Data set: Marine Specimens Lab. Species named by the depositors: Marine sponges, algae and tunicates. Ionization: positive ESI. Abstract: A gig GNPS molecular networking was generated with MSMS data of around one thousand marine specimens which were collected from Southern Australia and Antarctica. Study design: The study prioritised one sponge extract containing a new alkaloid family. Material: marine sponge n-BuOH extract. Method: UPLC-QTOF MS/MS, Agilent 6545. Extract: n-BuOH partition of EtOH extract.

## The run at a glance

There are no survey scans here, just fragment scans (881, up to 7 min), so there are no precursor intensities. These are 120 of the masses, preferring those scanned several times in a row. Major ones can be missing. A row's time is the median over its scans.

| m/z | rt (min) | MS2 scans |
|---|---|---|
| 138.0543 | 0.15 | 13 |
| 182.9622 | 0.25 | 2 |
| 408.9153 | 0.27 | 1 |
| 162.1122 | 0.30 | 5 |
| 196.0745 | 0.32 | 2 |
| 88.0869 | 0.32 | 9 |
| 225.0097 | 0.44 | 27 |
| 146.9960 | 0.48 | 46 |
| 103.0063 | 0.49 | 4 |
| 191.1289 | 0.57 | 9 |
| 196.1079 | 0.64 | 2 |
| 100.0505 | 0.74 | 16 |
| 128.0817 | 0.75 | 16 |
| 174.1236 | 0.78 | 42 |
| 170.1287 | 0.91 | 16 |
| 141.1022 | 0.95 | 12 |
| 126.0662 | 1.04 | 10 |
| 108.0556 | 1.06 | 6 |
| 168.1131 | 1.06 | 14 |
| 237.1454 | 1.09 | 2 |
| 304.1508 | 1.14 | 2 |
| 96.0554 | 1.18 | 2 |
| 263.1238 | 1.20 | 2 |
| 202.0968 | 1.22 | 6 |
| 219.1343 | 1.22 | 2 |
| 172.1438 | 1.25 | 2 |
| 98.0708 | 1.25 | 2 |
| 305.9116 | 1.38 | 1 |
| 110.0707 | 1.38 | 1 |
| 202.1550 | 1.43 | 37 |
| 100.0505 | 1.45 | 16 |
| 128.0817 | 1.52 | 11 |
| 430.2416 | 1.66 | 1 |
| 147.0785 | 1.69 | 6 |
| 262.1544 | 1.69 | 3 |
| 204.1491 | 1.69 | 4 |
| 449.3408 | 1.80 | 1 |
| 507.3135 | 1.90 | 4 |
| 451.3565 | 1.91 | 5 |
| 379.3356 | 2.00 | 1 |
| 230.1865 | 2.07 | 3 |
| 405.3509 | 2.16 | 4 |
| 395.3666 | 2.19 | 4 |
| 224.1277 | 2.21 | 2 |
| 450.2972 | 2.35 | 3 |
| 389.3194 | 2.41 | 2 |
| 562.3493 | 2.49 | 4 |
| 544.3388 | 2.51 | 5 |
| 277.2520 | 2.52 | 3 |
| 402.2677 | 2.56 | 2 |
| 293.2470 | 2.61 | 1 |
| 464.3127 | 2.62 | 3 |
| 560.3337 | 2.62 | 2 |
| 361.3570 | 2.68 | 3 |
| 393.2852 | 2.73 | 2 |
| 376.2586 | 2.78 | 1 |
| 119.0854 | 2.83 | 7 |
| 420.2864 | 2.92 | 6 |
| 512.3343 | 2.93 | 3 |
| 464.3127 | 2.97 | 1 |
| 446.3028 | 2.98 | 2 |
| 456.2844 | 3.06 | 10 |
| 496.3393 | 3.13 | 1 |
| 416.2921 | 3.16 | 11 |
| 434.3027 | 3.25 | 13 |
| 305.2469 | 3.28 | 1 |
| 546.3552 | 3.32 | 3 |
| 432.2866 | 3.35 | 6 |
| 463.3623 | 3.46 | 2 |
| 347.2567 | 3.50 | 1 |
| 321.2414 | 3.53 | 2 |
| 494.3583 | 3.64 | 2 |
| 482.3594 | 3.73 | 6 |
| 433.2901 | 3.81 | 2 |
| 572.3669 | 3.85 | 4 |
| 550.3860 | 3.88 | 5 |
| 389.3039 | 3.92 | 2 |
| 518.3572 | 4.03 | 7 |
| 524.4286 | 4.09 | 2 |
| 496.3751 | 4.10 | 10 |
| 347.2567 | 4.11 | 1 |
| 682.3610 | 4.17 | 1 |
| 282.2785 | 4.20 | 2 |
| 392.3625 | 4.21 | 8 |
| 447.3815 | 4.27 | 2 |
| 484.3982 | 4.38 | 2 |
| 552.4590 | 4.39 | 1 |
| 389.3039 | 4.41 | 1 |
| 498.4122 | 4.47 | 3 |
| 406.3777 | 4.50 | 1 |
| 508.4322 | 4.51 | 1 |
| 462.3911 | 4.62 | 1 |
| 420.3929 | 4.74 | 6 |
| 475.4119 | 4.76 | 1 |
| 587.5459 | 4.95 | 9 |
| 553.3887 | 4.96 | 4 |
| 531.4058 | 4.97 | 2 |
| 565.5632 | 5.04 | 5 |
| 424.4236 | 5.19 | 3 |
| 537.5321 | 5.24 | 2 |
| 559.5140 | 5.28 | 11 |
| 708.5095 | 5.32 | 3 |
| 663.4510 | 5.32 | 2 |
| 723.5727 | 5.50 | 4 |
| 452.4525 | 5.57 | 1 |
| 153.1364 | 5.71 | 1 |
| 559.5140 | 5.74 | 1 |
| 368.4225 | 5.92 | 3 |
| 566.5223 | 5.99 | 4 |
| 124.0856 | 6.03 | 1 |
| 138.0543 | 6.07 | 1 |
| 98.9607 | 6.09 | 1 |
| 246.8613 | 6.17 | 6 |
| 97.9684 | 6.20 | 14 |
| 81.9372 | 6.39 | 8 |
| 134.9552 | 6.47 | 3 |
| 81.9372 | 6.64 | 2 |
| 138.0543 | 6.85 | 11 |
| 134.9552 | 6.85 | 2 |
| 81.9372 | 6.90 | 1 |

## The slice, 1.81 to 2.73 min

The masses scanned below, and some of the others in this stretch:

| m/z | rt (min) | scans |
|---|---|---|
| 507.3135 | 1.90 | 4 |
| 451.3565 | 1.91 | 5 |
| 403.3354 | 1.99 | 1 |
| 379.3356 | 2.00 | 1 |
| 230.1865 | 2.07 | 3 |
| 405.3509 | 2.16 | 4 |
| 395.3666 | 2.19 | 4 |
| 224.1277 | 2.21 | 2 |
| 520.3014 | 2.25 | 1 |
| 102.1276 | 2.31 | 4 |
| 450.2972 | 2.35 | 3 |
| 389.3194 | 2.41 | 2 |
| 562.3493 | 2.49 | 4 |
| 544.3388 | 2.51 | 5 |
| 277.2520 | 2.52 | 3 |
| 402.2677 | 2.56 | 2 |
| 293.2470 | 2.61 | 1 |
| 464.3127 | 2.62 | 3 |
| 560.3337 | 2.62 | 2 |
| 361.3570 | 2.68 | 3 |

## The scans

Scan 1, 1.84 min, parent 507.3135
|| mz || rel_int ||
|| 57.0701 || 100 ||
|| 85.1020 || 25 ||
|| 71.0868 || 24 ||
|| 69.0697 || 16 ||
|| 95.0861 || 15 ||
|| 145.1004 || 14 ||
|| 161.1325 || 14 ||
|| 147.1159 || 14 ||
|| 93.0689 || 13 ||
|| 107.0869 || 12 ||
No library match. Formula candidates: C25H47O10+, score 0.38. By mass alone: 161.1325 C12H17+, 107.0869 C8H11+, 95.0861 C7H11+, 85.1020 C6H13+, 71.0868 C5H11+, 69.0697 C5H9+, 57.0701 C4H9+.

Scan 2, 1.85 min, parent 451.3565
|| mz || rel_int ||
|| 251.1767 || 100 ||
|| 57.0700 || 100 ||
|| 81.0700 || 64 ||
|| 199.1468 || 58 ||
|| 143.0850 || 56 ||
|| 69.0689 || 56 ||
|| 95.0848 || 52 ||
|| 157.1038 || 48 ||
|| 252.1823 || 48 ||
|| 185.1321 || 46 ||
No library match. No formula scored well. By mass alone: 81.0700 C6H9+, 69.0689 C5H9+, 57.0700 C4H9+.

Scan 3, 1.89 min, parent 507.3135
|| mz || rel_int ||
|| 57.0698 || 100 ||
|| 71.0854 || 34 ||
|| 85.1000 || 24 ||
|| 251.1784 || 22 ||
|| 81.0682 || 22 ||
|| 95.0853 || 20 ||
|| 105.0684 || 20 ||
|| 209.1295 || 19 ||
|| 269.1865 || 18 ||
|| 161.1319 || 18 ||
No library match. No formula scored well. By mass alone: 95.0853 C7H11+, 85.1000 C6H13+, 71.0854 C5H11+, 57.0698 C4H9+.

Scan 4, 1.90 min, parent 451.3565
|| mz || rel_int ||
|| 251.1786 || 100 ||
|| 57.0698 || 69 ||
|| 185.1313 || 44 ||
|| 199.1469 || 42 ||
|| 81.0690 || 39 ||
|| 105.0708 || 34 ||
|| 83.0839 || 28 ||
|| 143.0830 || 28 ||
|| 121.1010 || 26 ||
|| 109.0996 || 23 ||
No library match. No formula scored well. By mass alone: 121.1010 C9H13+, 105.0708 C8H9+, 83.0839 C6H11+, 57.0698 C4H9+.

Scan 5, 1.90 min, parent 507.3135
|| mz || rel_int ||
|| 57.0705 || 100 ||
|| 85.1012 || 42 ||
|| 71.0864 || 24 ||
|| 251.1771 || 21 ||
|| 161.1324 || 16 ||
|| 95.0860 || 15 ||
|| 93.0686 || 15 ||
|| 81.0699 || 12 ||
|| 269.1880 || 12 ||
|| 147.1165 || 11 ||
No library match. No formula scored well. By mass alone: 161.1324 C12H17+, 95.0860 C7H11+, 85.1012 C6H13+, 81.0699 C6H9+, 71.0864 C5H11+, 57.0705 C4H9+.

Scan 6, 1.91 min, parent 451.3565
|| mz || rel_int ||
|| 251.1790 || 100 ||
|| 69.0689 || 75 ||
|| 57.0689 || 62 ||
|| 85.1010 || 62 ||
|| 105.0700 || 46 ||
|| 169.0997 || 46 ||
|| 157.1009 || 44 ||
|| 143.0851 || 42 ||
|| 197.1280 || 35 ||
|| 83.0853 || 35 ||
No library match. Formula candidates: C31H47O2+, score 0.67. If C31H47O2+: fragment formulas: 251.1790 C19H23+, 169.0997 C13H13+, 157.1009 C12H13+, 143.0851 C11H11+, 105.0700 C8H9+, 85.1010 C6H13+, 83.0853 C6H11+, 69.0689 C5H9+, 57.0689 C4H9+.

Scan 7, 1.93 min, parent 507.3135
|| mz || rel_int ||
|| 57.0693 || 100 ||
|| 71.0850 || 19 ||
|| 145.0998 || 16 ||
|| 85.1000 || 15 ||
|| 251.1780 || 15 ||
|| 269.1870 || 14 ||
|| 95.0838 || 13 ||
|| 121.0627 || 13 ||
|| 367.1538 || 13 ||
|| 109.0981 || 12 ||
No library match. No formula scored well. By mass alone: 85.1000 C6H13+, 71.0850 C5H11+, 57.0693 C4H9+.

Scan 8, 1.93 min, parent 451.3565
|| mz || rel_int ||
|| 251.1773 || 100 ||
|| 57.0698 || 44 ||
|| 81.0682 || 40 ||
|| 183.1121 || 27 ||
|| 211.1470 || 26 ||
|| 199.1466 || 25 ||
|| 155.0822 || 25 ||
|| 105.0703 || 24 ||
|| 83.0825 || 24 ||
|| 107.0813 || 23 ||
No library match. No formula scored well. By mass alone: 105.0703 C8H9+, 57.0698 C4H9+.

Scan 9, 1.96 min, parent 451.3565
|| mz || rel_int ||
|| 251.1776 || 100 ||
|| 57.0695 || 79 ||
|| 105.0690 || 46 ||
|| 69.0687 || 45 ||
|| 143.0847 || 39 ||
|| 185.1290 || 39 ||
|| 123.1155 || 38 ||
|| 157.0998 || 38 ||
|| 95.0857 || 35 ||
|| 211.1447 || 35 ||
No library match. No formula scored well. By mass alone: 95.0857 C7H11+, 69.0687 C5H9+, 57.0695 C4H9+.

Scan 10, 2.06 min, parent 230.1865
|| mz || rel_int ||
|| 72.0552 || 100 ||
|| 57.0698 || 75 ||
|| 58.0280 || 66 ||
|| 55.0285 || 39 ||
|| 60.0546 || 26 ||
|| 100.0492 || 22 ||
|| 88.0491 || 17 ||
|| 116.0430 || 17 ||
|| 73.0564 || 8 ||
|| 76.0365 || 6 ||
C11H24N3O2+; most likely C11H23N3O2 as [M+H]+. No structure assigned.
Chance of each structure for C11H23N3O2 [M+H]+: octyl 2-(diaminomethylideneamino)acetate, CCCCCCCCOC(=O)CN=C(N)N: 0.16; other: 0.84
Assigned peaks: 55.0285 = C2H3N2+ (C9H21NO2 lost); 57.0698 = C4H9+ (C7H15N3O2 lost); 58.0280 = C2H4NO+ (C9H20N2O lost); 100.0492 = C3H6N3O+ (C8H18O lost)

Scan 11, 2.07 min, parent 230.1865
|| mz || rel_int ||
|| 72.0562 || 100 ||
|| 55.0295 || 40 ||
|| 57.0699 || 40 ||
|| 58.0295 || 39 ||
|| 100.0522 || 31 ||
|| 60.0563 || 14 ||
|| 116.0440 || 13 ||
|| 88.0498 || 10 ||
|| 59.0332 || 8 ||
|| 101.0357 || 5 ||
C11H24N3O2+; most likely C11H23N3O2 as [M+H]+. No structure assigned.
Chance of each structure for C11H23N3O2 [M+H]+: octyl 2-(diaminomethylideneamino)acetate, CCCCCCCCOC(=O)CN=C(N)N: 0.16; other: 0.84
Assigned peaks: 55.0295 = C2H3N2+ (C9H21NO2 lost); 57.0699 = C4H9+ (C7H15N3O2 lost); 58.0295 = C2H4NO+ (C9H20N2O lost); 101.0357 = C3H5N2O2+ (C8H19N lost); 116.0440 = C3H6N3O2+ (C8H18 lost)

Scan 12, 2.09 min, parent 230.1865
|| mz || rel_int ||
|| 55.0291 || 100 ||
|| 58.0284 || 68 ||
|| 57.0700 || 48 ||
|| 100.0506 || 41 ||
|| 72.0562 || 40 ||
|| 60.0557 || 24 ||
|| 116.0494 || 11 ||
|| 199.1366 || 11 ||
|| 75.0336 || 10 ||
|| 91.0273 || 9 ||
C11H24N3O2+; most likely C11H23N3O2 as [M+H]+. No structure assigned.
Chance of each structure for C11H23N3O2 [M+H]+: octyl 2-(diaminomethylideneamino)acetate, CCCCCCCCOC(=O)CN=C(N)N: 0.16; other: 0.84
Assigned peaks: 55.0291 = C2H3N2+ (C9H21NO2 lost); 57.0700 = C4H9+ (C7H15N3O2 lost); 58.0284 = C2H4NO+ (C9H20N2O lost); 100.0506 = C3H6N3O+ (C8H18O lost); 116.0494 = C8H6N+

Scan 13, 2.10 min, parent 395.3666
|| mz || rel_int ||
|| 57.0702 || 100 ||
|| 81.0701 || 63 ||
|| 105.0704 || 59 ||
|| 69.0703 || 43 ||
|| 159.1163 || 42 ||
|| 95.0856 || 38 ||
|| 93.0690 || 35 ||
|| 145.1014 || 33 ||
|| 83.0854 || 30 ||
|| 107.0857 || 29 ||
C29H47+; most likely C29H50O2 as [M+H-2H2O]+. No structure assigned. Class: Steroids and steroid derivatives.
Assigned peaks: 57.0702 = C4H9+; 69.0703 = C5H9+; 81.0701 = C6H9+; 83.0854 = C6H11+; 93.0690 = C7H9+; 95.0856 = C7H11+; 105.0704 = C8H9+; 107.0857 = C8H11+; 145.1014 = C11H13+; 159.1163 = C12H15+

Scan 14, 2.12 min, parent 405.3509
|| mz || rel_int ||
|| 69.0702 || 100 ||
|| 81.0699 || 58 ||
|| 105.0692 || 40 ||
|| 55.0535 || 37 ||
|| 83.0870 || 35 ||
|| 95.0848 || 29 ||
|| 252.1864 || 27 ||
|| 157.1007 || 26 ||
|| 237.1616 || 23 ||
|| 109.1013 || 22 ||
Composition C30H45+; not identified further. A better scan would help confirm this.
Assigned peaks: 55.0535 = C4H7+; 69.0702 = C5H9+; 81.0699 = C6H9+; 95.0848 = C7H11+; 105.0692 = C8H9+; 109.1013 = C8H13+; 157.1007 = C12H13+; 237.1616 = C18H21+ (C12H24 lost)

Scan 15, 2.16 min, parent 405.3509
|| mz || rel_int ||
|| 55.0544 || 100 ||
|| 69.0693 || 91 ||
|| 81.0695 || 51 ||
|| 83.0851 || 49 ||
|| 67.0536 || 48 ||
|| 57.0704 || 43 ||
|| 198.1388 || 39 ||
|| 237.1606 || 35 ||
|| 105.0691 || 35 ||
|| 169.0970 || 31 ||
Composition C30H45+; not identified further. A better scan would help confirm this.
Assigned peaks: 55.0544 = C4H7+; 57.0704 = C4H9+; 67.0536 = C5H7+; 69.0693 = C5H9+; 81.0695 = C6H9+; 83.0851 = C6H11+; 105.0691 = C8H9+

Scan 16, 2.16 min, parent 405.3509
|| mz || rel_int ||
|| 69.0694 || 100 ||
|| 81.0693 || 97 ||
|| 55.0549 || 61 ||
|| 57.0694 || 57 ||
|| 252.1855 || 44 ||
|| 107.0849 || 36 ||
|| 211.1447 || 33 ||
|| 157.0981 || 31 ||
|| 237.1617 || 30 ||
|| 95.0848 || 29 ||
Composition C30H45+; not identified further.
Assigned peaks: 55.0549 = C4H7+; 57.0694 = C4H9+; 69.0694 = C5H9+; 81.0693 = C6H9+; 95.0848 = C7H11+; 107.0849 = C8H11+; 237.1617 = C18H21+ (C12H24 lost)

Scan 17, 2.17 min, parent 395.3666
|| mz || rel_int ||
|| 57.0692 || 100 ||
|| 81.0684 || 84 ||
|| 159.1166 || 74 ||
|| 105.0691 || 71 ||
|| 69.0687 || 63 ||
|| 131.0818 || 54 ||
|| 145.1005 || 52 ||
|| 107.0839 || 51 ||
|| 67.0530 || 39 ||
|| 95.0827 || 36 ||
C29H47+; most likely C29H50O2 as [M+H-2H2O]+. No structure assigned. Class: Steroids and steroid derivatives.
Assigned peaks: 57.0692 = C4H9+; 67.0530 = C5H7+; 69.0687 = C5H9+; 81.0684 = C6H9+; 105.0691 = C8H9+; 107.0839 = C8H11+; 145.1005 = C11H13+; 159.1166 = C12H15+

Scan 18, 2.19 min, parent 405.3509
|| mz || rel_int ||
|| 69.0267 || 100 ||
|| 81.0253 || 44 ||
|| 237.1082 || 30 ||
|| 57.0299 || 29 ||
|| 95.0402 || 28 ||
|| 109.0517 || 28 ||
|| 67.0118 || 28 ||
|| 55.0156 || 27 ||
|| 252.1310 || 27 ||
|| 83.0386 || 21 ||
Composition C30H45+; not identified further. A better scan would help confirm this. Some main peaks are unassigned, so the spectrum may be mixed.

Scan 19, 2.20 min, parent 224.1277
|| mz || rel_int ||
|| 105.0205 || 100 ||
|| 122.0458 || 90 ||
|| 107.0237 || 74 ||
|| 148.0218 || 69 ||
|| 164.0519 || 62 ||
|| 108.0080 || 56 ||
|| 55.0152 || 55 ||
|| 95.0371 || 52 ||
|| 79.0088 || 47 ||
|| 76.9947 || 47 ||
Ion formula probably C12H18NO3+. A better scan would help confirm this. Some main peaks are unassigned, so the spectrum may be mixed.

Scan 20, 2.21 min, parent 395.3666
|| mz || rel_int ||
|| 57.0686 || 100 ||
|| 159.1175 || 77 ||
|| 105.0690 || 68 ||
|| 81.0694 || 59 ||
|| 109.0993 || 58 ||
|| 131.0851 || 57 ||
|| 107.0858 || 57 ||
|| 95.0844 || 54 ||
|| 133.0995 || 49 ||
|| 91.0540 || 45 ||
C29H47+; most likely C29H50O2 as [M+H-2H2O]+. No structure assigned. Class: Steroids and steroid derivatives.
Assigned peaks: 57.0686 = C4H9+; 81.0694 = C6H9+; 91.0540 = C7H7+; 95.0844 = C7H11+; 105.0690 = C8H9+; 107.0858 = C8H11+; 131.0851 = C10H11+; 159.1175 = C12H15+

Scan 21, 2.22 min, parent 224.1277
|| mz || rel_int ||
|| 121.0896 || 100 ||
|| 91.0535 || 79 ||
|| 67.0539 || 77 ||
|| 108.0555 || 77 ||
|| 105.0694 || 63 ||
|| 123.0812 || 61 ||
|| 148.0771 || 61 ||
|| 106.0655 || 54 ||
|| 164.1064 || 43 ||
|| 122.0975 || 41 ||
Ion formula probably C12H18NO3+.
Assigned peaks: 67.0539 = C5H7+ (C7H11NO3 lost); 91.0535 = C7H7+ (C5H11NO3 lost); 105.0694 = C8H9+ (C4H9NO3 lost); 106.0655 = C7H8N+ (C5H10O3 lost); 122.0975 = C8H12N+ (C4H6O3 lost); 123.0812 = C8H11O+ (C4H7NO2 lost); 164.1064 = C10H14NO+ (C2H4O2 lost)

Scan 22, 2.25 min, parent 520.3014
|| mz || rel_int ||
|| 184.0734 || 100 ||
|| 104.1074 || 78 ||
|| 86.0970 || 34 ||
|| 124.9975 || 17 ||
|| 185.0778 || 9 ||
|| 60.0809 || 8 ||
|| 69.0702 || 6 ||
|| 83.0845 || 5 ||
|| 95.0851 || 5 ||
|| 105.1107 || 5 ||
A weak lead: LPC 17:3;O, C25H46NO8P, [M+H]+.
Assigned peaks: 60.0809 = C3H10N+; 69.0702 = C5H9+; 83.0845 = C6H11+; 86.0970 = C5H12N+; 95.0851 = C7H11+; 104.1074 = C5H14NO+; 184.0734 = C5H15NO4P+

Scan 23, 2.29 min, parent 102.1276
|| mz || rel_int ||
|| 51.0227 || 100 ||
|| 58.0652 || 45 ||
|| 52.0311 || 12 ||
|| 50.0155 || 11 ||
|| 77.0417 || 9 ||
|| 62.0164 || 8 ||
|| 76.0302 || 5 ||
C6H16N+; most likely C6H15N as [M+H]+. No structure assigned.

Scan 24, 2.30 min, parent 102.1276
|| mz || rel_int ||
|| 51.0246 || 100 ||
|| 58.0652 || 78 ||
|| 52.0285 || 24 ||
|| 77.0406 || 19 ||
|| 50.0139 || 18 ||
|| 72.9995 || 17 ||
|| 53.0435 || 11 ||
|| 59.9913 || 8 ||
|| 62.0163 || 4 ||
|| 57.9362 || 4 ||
Composition C6H16N+; not identified further. A better scan would help confirm this. Some main peaks are unassigned, so the spectrum may be mixed.

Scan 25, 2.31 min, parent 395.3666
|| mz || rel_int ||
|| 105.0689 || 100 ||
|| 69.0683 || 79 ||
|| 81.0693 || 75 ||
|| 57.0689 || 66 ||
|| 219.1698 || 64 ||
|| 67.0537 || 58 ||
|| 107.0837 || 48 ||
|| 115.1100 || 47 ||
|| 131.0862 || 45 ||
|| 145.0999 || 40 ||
C29H47+; most likely C29H50O2 as [M+H-2H2O]+. No structure assigned. Class: Steroids and steroid derivatives. A better scan would help confirm this.
Assigned peaks: 57.0689 = C4H9+; 67.0537 = C5H7+; 69.0683 = C5H9+; 81.0693 = C6H9+; 105.0689 = C8H9+; 131.0862 = C10H11+; 145.0999 = C11H13+

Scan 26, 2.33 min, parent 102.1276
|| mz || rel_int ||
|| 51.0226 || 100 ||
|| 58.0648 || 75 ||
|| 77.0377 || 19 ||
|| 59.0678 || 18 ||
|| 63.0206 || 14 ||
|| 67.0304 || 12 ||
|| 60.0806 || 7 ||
C6H16N+; most likely C6H15N as [M+H]+. No structure assigned.

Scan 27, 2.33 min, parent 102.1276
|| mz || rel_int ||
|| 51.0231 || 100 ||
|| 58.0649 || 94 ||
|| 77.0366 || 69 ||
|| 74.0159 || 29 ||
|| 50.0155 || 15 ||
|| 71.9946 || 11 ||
C6H16N+; most likely C6H15N as [M+H]+. No structure assigned.

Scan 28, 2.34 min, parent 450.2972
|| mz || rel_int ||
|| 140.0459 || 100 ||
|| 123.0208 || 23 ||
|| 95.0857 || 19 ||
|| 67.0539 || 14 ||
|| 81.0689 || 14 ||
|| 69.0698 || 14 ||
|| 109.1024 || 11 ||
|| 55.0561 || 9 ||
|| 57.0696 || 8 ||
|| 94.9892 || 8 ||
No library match. No formula scored well. By mass alone: 109.1024 C8H13+, 95.0857 C7H11+, 69.0698 C5H9+, 57.0696 C4H9+.

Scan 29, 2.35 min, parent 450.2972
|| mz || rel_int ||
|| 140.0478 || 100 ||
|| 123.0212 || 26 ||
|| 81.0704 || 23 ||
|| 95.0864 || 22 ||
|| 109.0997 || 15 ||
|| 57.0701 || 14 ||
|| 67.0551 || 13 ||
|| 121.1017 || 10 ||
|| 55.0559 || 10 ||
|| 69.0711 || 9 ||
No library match. Formula candidates: C22H45NO6P+, score 0.39. By mass alone: 121.1017 C9H13+, 95.0864 C7H11+, 81.0704 C6H9+, 69.0711 C5H9+, 67.0551 C5H7+, 57.0701 C4H9+.

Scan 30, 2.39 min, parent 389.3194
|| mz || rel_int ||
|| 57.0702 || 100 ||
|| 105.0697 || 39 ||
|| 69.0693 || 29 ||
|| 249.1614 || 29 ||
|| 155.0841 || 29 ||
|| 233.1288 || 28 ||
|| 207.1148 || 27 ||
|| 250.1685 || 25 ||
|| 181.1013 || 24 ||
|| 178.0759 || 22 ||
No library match. Formula candidates: C29H41+, score 0.67. If C29H41+: assigned product ions: 249.1614 C19H21+, 207.1148 C16H15+, 181.1013 C14H13+, 155.0841 C12H11+, 105.0697 C8H9+, 69.0693 C5H9+, 57.0702 C4H9+.

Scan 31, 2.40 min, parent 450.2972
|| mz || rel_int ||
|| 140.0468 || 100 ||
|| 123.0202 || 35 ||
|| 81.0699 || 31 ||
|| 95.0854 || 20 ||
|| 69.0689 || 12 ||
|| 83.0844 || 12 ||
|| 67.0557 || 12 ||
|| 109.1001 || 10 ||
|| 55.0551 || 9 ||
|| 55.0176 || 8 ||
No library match. No formula scored well. By mass alone: 95.0854 C7H11+, 83.0844 C6H11+, 81.0699 C6H9+, 69.0689 C5H9+, 55.0551 C4H7+, 55.0176 C3H3O+.

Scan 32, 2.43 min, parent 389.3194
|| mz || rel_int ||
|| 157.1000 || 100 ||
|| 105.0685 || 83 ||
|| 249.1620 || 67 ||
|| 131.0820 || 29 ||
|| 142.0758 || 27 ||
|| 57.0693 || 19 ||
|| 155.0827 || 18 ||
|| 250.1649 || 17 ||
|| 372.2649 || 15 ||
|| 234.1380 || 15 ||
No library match. Formula candidates: C29H41+, score 0.67. If C29H41+: fragment formulas: 249.1620 C19H21+, 157.1000 C12H13+, 105.0685 C8H9+, 57.0693 C4H9+.

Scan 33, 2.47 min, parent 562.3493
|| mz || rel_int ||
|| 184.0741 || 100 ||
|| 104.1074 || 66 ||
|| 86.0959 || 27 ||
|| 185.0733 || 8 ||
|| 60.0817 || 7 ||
Probably PC 20:2, C28H52NO8P, as [M+H]+.
Assigned peaks: 60.0817 = C3H10N+; 86.0959 = C5H12N+; 104.1074 = C5H14NO+

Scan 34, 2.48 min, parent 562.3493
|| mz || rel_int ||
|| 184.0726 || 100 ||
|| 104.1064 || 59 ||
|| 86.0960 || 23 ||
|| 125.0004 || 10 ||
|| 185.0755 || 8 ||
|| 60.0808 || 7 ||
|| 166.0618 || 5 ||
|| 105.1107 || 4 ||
Probably PC 20:2, C28H52NO8P, as [M+H]+.
Assigned peaks: 60.0808 = C3H10N+; 86.0960 = C5H12N+; 104.1064 = C5H14NO+; 125.0004 = C2H6O4P+; 166.0618 = C5H13NO3P+; 184.0726 = C5H15NO4P+

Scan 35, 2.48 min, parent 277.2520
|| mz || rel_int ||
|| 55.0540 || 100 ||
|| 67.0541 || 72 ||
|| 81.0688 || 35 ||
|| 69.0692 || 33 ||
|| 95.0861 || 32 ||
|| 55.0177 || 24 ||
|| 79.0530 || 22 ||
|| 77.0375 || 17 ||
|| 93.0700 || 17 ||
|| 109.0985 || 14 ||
Ion formula probably C19H33O+.
Assigned peaks: 55.0177 = C3H3O+; 55.0540 = C4H7+; 67.0541 = C5H7+; 69.0692 = C5H9+; 77.0375 = C6H5+; 79.0530 = C6H7+ (C13H26O lost); 81.0688 = C6H9+ (C13H24O lost); 93.0700 = C7H9+ (C12H24O lost); 95.0861 = C7H11+ (C12H22O lost)

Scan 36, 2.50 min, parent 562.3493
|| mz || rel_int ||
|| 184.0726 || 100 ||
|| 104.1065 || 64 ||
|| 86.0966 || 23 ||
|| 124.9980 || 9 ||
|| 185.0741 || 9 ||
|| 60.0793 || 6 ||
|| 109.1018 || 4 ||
Probably PC 20:2, C28H52NO8P, as [M+H]+.
Assigned peaks: 60.0793 = C3H10N+; 86.0966 = C5H12N+; 104.1065 = C5H14NO+; 109.1018 = C8H13+; 184.0726 = C5H15NO4P+

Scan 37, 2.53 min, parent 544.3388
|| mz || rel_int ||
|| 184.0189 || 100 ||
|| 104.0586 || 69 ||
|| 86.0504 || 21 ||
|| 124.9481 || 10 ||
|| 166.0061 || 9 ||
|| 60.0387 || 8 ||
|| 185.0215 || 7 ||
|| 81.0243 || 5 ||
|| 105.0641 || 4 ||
Appears at about the same time as scan 33, and the two masses fit one molecule, C28H52NO8P, as [M+H]+ there and [M+H-H2O]+ here. So this ion is probably C28H51NO7P+.

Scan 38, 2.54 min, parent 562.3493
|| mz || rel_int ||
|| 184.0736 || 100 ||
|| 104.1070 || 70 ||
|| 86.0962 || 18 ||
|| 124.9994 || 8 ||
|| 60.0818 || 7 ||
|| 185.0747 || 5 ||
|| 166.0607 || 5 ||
Probably PC 20:2, C28H52NO8P, as [M+H]+.
Assigned peaks: 60.0818 = C3H10N+; 86.0962 = C5H12N+; 104.1070 = C5H14NO+; 124.9994 = C2H6O4P+; 184.0736 = C5H15NO4P+

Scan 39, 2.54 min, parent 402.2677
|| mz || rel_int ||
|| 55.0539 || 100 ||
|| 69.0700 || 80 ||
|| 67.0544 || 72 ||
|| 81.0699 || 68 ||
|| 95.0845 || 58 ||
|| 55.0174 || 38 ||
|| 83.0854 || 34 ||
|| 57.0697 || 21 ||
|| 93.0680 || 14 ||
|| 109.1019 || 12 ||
Ion formula probably C21H40NO4S+.
Assigned peaks: 55.0174 = C3H3O+; 55.0539 = C4H7+; 57.0697 = C4H9+; 67.0544 = C5H7+; 69.0700 = C5H9+; 81.0699 = C6H9+; 83.0854 = C6H11+; 95.0845 = C7H11+; 109.1019 = C8H13+

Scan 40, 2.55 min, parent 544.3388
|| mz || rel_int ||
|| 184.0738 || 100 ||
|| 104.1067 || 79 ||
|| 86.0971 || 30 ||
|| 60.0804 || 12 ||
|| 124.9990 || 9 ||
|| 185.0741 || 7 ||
Comes out with scan 33, and the two masses fit one molecule, C28H52NO8P, as [M+H]+ there and [M+H-H2O]+ here. Going by this scan only: Fragments are those of a lysophosphatidylcholine. Mass fits LPC 20:4, C28H50NO7P, as [M+H]+. Double-bond position and branching are not determined.
Assigned peaks: 60.0804 = C3H10N+; 86.0971 = C5H12N+; 104.1067 = C5H14NO+; 124.9990 = C2H6O4P+

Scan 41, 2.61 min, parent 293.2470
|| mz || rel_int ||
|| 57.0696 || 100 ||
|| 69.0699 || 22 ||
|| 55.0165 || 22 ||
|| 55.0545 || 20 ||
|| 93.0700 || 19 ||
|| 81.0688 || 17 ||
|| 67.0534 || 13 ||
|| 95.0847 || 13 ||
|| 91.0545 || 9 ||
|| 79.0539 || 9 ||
Composition C19H33O2+; not identified further.
Assigned peaks: 55.0165 = C3H3O+; 55.0545 = C4H7+; 57.0696 = C4H9+; 67.0534 = C5H7+; 69.0699 = C5H9+; 79.0539 = C6H7+; 81.0688 = C6H9+; 91.0545 = C7H7+; 93.0700 = C7H9+; 95.0847 = C7H11+ (C12H22O2 lost)

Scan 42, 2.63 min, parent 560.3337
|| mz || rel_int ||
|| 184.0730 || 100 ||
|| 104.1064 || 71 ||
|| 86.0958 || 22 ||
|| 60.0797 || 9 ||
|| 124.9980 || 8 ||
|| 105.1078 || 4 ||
Ion formula probably C26H52NNaO8P+. Another ion of the same compound would help confirm this.
Assigned peaks: 60.0797 = C3H10N+; 86.0958 = C5H12N+; 104.1064 = C5H14NO+

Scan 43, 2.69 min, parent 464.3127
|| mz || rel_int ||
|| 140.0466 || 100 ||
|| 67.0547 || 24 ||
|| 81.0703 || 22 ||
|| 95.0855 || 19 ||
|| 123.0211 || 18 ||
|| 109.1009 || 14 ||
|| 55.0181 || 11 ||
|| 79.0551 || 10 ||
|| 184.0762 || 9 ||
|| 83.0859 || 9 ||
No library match. Formula candidates: C23H47NO6P+, score 0.51. The first would be C23H46NO6P as [M+H]+. If C23H47NO6P+: fragments: 184.0762 C12H10NO+, 140.0466 C3H11NO3P+, 123.0211 C3H8O3P+, 109.1009 C8H13+, 95.0855 C7H11+, 83.0859 C6H11+, 81.0703 C6H9+, 79.0551 C6H7+, 67.0547 C5H7+, 55.0181 C3H3O+.

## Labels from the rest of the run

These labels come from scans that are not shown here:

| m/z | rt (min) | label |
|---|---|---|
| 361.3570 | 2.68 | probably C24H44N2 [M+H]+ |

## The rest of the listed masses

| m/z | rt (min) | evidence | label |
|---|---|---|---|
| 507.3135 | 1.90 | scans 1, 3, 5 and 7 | unassigned |
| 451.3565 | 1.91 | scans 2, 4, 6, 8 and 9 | unassigned |
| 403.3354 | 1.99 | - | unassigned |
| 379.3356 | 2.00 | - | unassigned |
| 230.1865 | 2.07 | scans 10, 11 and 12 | probably C11H23N3O2 [M+H]+ |
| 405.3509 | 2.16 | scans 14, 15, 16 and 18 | probably C30H45+ |
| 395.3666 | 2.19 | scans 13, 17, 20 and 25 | probably C29H50O2 [M+H-2H2O]+ |
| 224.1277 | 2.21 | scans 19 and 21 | tentatively C12H18NO3+ (the spectrum may be mixed) |
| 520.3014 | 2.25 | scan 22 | tentatively LPC 17:3;O, C25H46NO8P [M+H]+ |
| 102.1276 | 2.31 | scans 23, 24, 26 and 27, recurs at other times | probably C6H15N [M+H]+ (perhaps background, or a peak's tail) |
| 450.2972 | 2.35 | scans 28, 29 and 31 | unassigned |
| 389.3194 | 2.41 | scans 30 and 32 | unassigned |
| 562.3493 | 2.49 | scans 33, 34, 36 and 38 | likely PC 20:2, C28H52NO8P [M+H]+ |
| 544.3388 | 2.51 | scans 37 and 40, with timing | LPC 20:4, C28H50NO7P [M+H]+, though it may just be [M+H-H2O]+ of the molecule that gives 562.3493 (likely PC 20:2) |
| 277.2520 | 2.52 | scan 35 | tentatively C19H33O+ |
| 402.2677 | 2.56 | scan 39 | tentatively C21H40NO4S+ |
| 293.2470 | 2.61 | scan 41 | C19H33O2+ |
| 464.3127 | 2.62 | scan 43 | unassigned |
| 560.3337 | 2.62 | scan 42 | tentatively C26H52NNaO8P+ |